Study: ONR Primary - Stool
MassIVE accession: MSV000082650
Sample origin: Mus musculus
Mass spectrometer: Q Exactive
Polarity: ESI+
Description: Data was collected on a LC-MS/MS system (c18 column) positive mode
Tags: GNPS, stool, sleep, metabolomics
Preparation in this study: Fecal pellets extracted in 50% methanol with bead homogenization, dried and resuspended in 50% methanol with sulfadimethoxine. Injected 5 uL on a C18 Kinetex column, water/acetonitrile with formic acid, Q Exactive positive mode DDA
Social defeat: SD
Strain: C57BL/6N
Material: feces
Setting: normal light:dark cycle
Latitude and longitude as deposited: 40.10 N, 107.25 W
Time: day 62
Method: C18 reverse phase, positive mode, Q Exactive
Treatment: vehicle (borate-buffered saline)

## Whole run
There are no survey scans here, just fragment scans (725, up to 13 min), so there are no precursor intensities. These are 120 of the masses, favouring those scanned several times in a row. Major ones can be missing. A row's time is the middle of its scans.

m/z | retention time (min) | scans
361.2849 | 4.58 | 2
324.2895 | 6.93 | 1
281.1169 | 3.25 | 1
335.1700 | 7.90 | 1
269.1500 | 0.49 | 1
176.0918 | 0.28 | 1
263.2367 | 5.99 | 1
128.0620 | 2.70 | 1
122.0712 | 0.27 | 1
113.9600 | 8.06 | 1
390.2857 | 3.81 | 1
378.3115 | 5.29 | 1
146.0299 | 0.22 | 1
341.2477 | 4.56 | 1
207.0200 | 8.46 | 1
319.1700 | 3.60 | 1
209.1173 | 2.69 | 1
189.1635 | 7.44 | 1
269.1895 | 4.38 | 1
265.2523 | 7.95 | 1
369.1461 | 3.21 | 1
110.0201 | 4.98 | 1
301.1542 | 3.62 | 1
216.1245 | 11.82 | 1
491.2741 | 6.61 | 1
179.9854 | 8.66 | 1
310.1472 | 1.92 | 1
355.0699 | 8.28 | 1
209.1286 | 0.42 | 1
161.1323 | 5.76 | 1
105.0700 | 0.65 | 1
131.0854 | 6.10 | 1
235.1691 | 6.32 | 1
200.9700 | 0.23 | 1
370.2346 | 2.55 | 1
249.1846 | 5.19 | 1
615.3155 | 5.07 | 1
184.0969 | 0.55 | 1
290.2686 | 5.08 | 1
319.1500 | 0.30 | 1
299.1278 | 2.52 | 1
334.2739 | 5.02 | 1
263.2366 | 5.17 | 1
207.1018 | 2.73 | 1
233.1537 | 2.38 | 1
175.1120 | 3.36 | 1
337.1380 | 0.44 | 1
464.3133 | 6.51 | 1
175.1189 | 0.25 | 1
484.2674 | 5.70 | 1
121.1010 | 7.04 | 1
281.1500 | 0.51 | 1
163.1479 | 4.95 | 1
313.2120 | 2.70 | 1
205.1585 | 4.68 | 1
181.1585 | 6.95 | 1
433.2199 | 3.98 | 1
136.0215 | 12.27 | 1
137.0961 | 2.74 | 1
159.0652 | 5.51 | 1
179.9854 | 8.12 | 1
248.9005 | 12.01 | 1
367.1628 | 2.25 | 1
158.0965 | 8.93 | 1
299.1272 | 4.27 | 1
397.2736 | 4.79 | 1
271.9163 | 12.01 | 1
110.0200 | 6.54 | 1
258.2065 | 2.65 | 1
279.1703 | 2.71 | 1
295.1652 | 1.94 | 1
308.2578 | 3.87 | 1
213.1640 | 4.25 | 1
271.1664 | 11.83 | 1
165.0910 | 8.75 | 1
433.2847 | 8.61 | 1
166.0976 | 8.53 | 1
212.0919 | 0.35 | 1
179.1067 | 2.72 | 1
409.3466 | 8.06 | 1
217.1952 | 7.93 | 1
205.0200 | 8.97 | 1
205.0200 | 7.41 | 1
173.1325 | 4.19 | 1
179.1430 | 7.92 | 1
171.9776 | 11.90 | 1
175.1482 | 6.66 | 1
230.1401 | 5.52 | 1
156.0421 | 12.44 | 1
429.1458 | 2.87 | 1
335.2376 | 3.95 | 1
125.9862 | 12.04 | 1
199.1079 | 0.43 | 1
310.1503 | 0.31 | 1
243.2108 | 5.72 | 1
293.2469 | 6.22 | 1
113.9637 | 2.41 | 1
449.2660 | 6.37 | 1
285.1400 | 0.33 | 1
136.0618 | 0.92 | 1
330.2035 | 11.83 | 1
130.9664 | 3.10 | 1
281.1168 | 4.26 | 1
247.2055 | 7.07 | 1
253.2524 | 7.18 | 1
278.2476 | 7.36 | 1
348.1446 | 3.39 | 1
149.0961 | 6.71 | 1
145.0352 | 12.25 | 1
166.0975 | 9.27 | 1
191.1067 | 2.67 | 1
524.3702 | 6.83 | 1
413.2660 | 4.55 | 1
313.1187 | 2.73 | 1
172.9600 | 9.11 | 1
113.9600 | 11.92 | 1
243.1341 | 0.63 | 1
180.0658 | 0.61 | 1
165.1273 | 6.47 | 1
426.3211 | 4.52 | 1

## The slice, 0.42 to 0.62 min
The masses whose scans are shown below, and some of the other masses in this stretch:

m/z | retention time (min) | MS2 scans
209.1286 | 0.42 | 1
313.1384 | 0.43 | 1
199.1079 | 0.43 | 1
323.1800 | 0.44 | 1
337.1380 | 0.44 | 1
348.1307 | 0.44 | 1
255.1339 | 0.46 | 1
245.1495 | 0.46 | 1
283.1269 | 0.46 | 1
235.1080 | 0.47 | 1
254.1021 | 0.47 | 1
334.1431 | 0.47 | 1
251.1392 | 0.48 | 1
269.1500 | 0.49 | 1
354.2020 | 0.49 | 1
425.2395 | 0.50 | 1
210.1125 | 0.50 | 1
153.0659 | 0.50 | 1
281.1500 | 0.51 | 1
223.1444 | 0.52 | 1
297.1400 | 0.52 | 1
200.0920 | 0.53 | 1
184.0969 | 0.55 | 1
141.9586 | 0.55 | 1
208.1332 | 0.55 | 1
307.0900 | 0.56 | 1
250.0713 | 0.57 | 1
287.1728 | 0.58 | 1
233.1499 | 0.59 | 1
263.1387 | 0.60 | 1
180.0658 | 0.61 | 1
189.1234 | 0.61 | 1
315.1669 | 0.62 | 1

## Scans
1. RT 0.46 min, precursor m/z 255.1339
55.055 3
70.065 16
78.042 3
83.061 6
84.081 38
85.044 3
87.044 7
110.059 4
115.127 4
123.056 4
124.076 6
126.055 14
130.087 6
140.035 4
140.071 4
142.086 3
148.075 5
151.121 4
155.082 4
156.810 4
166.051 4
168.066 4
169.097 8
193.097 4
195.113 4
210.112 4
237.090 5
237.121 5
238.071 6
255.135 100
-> C12H19N2O4+; most likely C12H18N2O4 as [M+H]+. No structure assigned. Confidence 0.78.
Fragment ions:
255.135 precursor
210.112 C11H16NO3+ (loss of CH3NO)
195.113 C10H15N2O2+ (loss of C2H4O2)
193.097 C10H13N2O2+ (loss of C2H6O2)
169.097 C8H13N2O2+ (loss of C4H6O2)
168.066 C8H10NO3+ (loss of C4H9NO)
166.051 C8H8NO3+ (loss of C4H11NO)
155.082 C7H11N2O2+
148.075 C9H10NO+
142.086 C7H12NO2+
140.071 C7H10NO2+
140.035 C6H6NO3+
130.087 C6H12NO2+
126.055 C6H8NO2+
124.076 C7H10NO+
123.056 C6H7N2O+
110.059 C6H8NO+
87.044 C4H7O2+
84.081 C5H10N+
83.061 C4H7N2+
70.065 C4H8N+
55.055 C4H7+

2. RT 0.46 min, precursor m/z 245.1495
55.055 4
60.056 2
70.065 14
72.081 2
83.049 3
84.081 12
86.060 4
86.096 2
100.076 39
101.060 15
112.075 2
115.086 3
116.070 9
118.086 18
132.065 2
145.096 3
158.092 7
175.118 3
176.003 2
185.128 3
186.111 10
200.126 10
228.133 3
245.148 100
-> Composition C11H21N2O4+; not identified further. Confidence 1.00.
Fragment ions:
245.148 precursor
185.128 C9H17N2O2+ (loss of C2H4O2)
145.096 C6H13N2O2+
132.065 C5H10NO3+
118.086 C5H12NO2+
116.070 C5H10NO2+
115.086 C5H11N2O+
112.075 C6H10NO+
101.060 C5H9O2+
100.076 C5H10NO+
86.096 C5H12N+
86.060 C4H8NO+
84.081 C5H10N+
83.049 C5H7O+
72.081 C4H10N+
70.065 C4H8N+
55.055 C4H7+

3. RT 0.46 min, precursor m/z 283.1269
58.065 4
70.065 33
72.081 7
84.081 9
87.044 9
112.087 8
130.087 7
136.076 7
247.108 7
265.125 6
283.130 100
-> By mass alone: 130.087 C6H12NO2+, 112.087 C5H10N3+, 87.044 C4H7O2+, 84.081 C5H10N+, 72.081 C4H10N+, 70.065 C4H8N+, 58.065 C3H8N+. Formula: undetermined. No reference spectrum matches.

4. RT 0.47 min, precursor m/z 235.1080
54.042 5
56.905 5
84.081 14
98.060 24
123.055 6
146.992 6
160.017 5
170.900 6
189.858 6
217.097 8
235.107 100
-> C12H15N2O3+; most likely C12H14N2O3 as [M+H]+. No structure assigned. Confidence 0.71.
Fragment ions:
235.107 precursor
217.097 C12H13N2O2+ (loss of H2O)
123.055 C6H7N2O+
98.060 C5H8NO+
84.081 C5H10N+

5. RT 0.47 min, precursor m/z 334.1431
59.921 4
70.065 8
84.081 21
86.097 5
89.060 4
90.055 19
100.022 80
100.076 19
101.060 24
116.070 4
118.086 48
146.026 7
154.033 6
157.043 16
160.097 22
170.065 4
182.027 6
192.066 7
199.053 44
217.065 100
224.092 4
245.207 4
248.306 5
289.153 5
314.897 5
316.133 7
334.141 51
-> Ranked ion formulas (unconfirmed): C13H24N3O5S+ 0.57. The first would be C13H23N3O5S as [M+H]+. Under C13H24N3O5S+: fragment formulas: 316.133 C13H22N3O4S+, 224.092 C11H14NO4+, 217.065 C8H13N2O3S+, 199.053 C8H11N2O2S+, 192.066 C10H10NO3+, 182.027 C8H8NO2S+, 160.097 C7H14NO3+, 157.043 C6H9N2OS+, 154.033 C7H8NOS+, 118.086 C5H12NO2+, 116.070 C5H10NO2+, 101.060 C5H9O2+, 100.076 C5H10NO+, 100.022 C4H6NS+, 90.055 C3H8NO2+, 89.060 C4H9O2+, 86.097 C5H12N+, 84.081 C5H10N+, 70.065 C4H8N+. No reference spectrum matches.

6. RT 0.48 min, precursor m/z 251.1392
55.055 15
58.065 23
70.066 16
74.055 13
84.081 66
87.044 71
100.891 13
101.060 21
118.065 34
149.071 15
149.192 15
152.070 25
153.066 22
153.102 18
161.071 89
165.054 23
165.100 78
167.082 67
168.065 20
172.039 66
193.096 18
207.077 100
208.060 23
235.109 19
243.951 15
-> Best ion formula, uncertain: C13H19N2O3+. This ion alone may not settle the call. Confidence 0.85.
Fragment ions:
207.077 C10H11N2O3+ (loss of C3H8)
193.096 C10H13N2O2+ (loss of C3H6O)
168.065 C8H10NO3+ (loss of C5H9N)
167.082 C8H11N2O2+ (loss of C5H8O)
165.054 C9H9O3+ (loss of C4H10N2)
161.071 C9H9N2O+ (loss of C4H10O2)
153.102 C8H13N2O+ (loss of C5H6O2)
153.066 C7H9N2O2+ (loss of C6H10O)
152.070 C8H10NO2+ (loss of C5H9NO)
149.071 C8H9N2O+
118.065 C8H8N+
101.060 C5H9O2+
87.044 C4H7O2+
84.081 C5H10N+
70.066 C4H8N+
58.065 C3H8N+
55.055 C4H7+

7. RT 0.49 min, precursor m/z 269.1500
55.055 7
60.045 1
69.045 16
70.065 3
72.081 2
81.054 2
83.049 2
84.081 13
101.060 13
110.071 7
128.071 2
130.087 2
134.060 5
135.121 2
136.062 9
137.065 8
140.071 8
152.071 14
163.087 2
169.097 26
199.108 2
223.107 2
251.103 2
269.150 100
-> By mass alone: 169.097 C8H13N2O2+, 152.071 C8H10NO2+, 140.071 C7H10NO2+, 136.062 C5H6N5+, 130.087 C6H12NO2+, 128.071 C6H10NO2+, 110.071 C5H8N3+, 101.060 C5H9O2+, 84.081 C5H10N+, 83.049 C5H7O+, 72.081 C4H10N+, 70.065 C4H8N+, 69.045 C3H5N2+, 55.055 C4H7+. Ranked ion formulas (unconfirmed): C13H21N2O4+ 0.13. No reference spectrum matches.

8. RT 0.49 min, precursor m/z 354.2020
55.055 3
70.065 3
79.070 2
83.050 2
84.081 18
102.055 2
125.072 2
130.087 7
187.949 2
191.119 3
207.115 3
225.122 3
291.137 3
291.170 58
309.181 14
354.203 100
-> Best ion formula, uncertain: C17H28N3O5+. Confidence 0.64.
Fragment ions:
354.203 precursor
309.181 C16H25N2O4+ (loss of CH3NO)
291.170 C16H23N2O3+ (loss of CH5NO2)
191.119 C11H15N2O+
130.087 C6H12NO2+
84.081 C5H10N+
70.065 C4H8N+
55.055 C4H7+

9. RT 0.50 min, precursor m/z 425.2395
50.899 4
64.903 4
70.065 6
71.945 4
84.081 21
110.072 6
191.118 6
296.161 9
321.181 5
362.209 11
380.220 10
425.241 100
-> Composition C20H33N4O6+; not identified further. A better scan would help confirm this. Confidence 0.90.
Fragment ions:
425.241 precursor
380.220 C19H30N3O5+ (loss of CH3NO)
362.209 C19H28N3O4+ (loss of CH5NO2)
321.181 C17H25N2O4+
296.161 C14H22N3O4+
191.118 C11H15N2O+
110.072 C5H8N3+
84.081 C5H10N+
70.065 C4H8N+

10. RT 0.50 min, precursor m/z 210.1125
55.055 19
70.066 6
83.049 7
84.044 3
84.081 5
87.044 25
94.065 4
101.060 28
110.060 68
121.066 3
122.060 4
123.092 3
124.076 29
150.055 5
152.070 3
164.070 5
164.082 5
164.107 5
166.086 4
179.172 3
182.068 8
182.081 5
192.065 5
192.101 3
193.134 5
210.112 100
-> Composition C11H16NO3+; not identified further. Confidence 0.99.
Fragment ions:
210.112 precursor
192.101 C11H14NO2+ (loss of H2O)
182.081 C9H12NO3+ (loss of C2H4)
166.086 C9H12NO2+ (loss of C2H4O)
164.107 C10H14NO+ (loss of CH2O2)
164.070 C9H10NO2+ (loss of C2H6O)
152.070 C8H10NO2+ (loss of C3H6O)
150.055 C8H8NO2+ (loss of C3H8O)
124.076 C7H10NO+ (loss of C4H6O2)
122.060 C7H8NO+ (loss of C4H8O2)
121.066 C8H9O+ (loss of C3H7NO2)
110.060 C6H8NO+
101.060 C5H9O2+
94.065 C6H8N+
87.044 C4H7O2+
84.081 C5H10N+
84.044 C4H6NO+
83.049 C5H7O+
70.066 C4H8N+
55.055 C4H7+

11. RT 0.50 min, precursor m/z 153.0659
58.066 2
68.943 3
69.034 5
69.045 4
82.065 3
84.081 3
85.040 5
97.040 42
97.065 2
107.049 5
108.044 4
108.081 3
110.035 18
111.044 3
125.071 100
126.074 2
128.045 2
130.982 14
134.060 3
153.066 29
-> Composition C7H9N2O2+; not identified further. Confidence 1.00.
Fragment ions:
153.066 precursor
125.071 C6H9N2O+ (loss of CO)
97.040 C4H5N2O+ (loss of C3H4O)
85.040 C3H5N2O+ (loss of C4H4O)
69.034 C4H5O+ (loss of C3H4N2O)
Ranked candidates for C7H10N2O3 [M+H-H2O]+:
4-(2-oxo-1H-imidazol-3-yl)butanoic acid, O=C(O)CCCn1cc[nH]c1=O, p=18%
other, p=82%

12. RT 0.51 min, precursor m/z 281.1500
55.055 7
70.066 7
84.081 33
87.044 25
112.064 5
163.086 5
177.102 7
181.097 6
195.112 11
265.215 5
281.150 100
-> Best ion formula, uncertain: C14H21N2O4+. A better scan would help confirm this. Confidence 0.89.
Fragment ions:
281.150 precursor
195.112 C10H15N2O2+ (loss of C4H6O2)
181.097 C9H13N2O2+
177.102 C10H13N2O+
163.086 C9H11N2O+
87.044 C4H7O2+
84.081 C5H10N+
70.066 C4H8N+
55.055 C4H7+

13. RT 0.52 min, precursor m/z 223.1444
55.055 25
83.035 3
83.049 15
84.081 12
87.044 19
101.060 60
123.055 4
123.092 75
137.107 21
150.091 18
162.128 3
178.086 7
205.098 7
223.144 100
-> Best ion formula, uncertain: C12H19N2O2+. A better scan would help confirm this. Confidence 0.80.
Fragment ions:
223.144 precursor
178.086 C10H12NO2+ (loss of C2H7N)
162.128 C11H16N+ (loss of CH3NO2)
150.091 C9H12NO+ (loss of C3H7NO)
137.107 C8H13N2+ (loss of C4H6O2)
123.092 C7H11N2+
123.055 C6H7N2O+
101.060 C5H9O2+
87.044 C4H7O2+
84.081 C5H10N+
83.049 C5H7O+
55.055 C4H7+

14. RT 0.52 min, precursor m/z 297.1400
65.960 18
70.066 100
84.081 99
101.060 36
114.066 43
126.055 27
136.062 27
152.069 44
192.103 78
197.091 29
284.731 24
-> By mass alone: 136.062 C5H6N5+, 126.055 C6H8NO2+, 114.066 C4H8N3O+, 84.081 C5H10N+, 70.066 C4H8N+. Formula: undetermined. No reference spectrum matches.

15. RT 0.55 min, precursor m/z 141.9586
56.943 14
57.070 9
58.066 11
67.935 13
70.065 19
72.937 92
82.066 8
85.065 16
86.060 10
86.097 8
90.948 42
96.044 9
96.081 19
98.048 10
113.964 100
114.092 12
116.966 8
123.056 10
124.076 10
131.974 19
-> Likely inorganic or metal-containing ion. Confidence 0.80.

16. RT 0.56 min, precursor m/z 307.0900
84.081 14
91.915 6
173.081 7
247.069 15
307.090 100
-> Best ion formula, uncertain: C12H16N2NaO6+. Confidence 0.72.
Fragment ions:
307.090 precursor
247.069 C10H12N2NaO4+ (loss of C2H4O2)
173.081 C8H13O4+
84.081 C5H10N+

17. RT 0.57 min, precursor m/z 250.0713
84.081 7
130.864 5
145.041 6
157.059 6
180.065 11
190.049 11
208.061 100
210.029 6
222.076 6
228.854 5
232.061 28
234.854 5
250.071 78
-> C12H12NO5+; most likely C12H11NO5 as [M+H]+. No structure assigned. Confidence 0.83.
Fragment ions:
250.071 precursor
232.061 C12H10NO4+ (loss of H2O)
222.076 C11H12NO4+ (loss of CO)
208.061 C10H10NO4+ (loss of C2H2O)
190.049 C10H8NO3+ (loss of C2H4O2)
180.065 C9H10NO3+ (loss of C3H2O2)

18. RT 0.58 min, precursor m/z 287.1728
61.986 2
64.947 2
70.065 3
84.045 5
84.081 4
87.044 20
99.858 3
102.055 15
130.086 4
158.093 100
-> By mass alone: 158.093 C6H12N3O2+, 102.055 C4H8NO2+, 87.044 C4H7O2+, 84.045 C4H6NO+. Formula: undetermined. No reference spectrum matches.

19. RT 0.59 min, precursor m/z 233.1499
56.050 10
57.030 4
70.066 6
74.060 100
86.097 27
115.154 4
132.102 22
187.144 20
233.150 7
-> C10H21N2O4+; most likely C10H20N2O4 as [M+H]+. No structure assigned. Confidence 0.99.
Fragment ions:
233.150 precursor
187.144 C9H19N2O2+ (loss of CH2O2)
132.102 C6H14NO2+
86.097 C5H12N+
74.060 C3H8NO+
70.066 C4H8N+
56.050 C3H6N+

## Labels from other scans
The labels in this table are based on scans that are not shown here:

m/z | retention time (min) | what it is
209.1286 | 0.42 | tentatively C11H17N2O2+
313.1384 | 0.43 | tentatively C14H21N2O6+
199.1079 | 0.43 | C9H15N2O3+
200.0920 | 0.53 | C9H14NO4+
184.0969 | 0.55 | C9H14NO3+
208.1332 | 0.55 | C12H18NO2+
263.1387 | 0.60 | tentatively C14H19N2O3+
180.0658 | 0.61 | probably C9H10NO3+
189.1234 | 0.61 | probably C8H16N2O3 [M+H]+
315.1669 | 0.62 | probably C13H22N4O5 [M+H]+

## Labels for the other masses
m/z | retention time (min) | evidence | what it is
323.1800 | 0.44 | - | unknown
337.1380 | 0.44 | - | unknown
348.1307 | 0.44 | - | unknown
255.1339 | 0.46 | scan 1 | probably C12H18N2O4 [M+H]+
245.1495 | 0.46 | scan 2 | C11H21N2O4+
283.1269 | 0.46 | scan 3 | unknown
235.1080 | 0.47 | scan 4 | probably C12H14N2O3 [M+H]+
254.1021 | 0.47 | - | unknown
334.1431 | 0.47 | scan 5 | unknown
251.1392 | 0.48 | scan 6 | tentatively C13H19N2O3+
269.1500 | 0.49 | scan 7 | unknown
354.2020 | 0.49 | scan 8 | tentatively C17H28N3O5+
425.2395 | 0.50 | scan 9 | probably C20H33N4O6+
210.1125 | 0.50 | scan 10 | C11H16NO3+
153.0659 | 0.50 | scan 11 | C7H9N2O2+
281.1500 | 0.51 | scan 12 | tentatively C14H21N2O4+
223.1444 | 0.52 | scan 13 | tentatively C12H19N2O2+
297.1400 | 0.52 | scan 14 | unknown
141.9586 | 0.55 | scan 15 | probably an inorganic or metal-containing ion
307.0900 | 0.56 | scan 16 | tentatively C12H16N2NaO6+
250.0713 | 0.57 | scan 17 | probably C12H11NO5 [M+H]+
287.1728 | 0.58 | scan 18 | unknown
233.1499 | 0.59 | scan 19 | probably C10H20N2O4 [M+H]+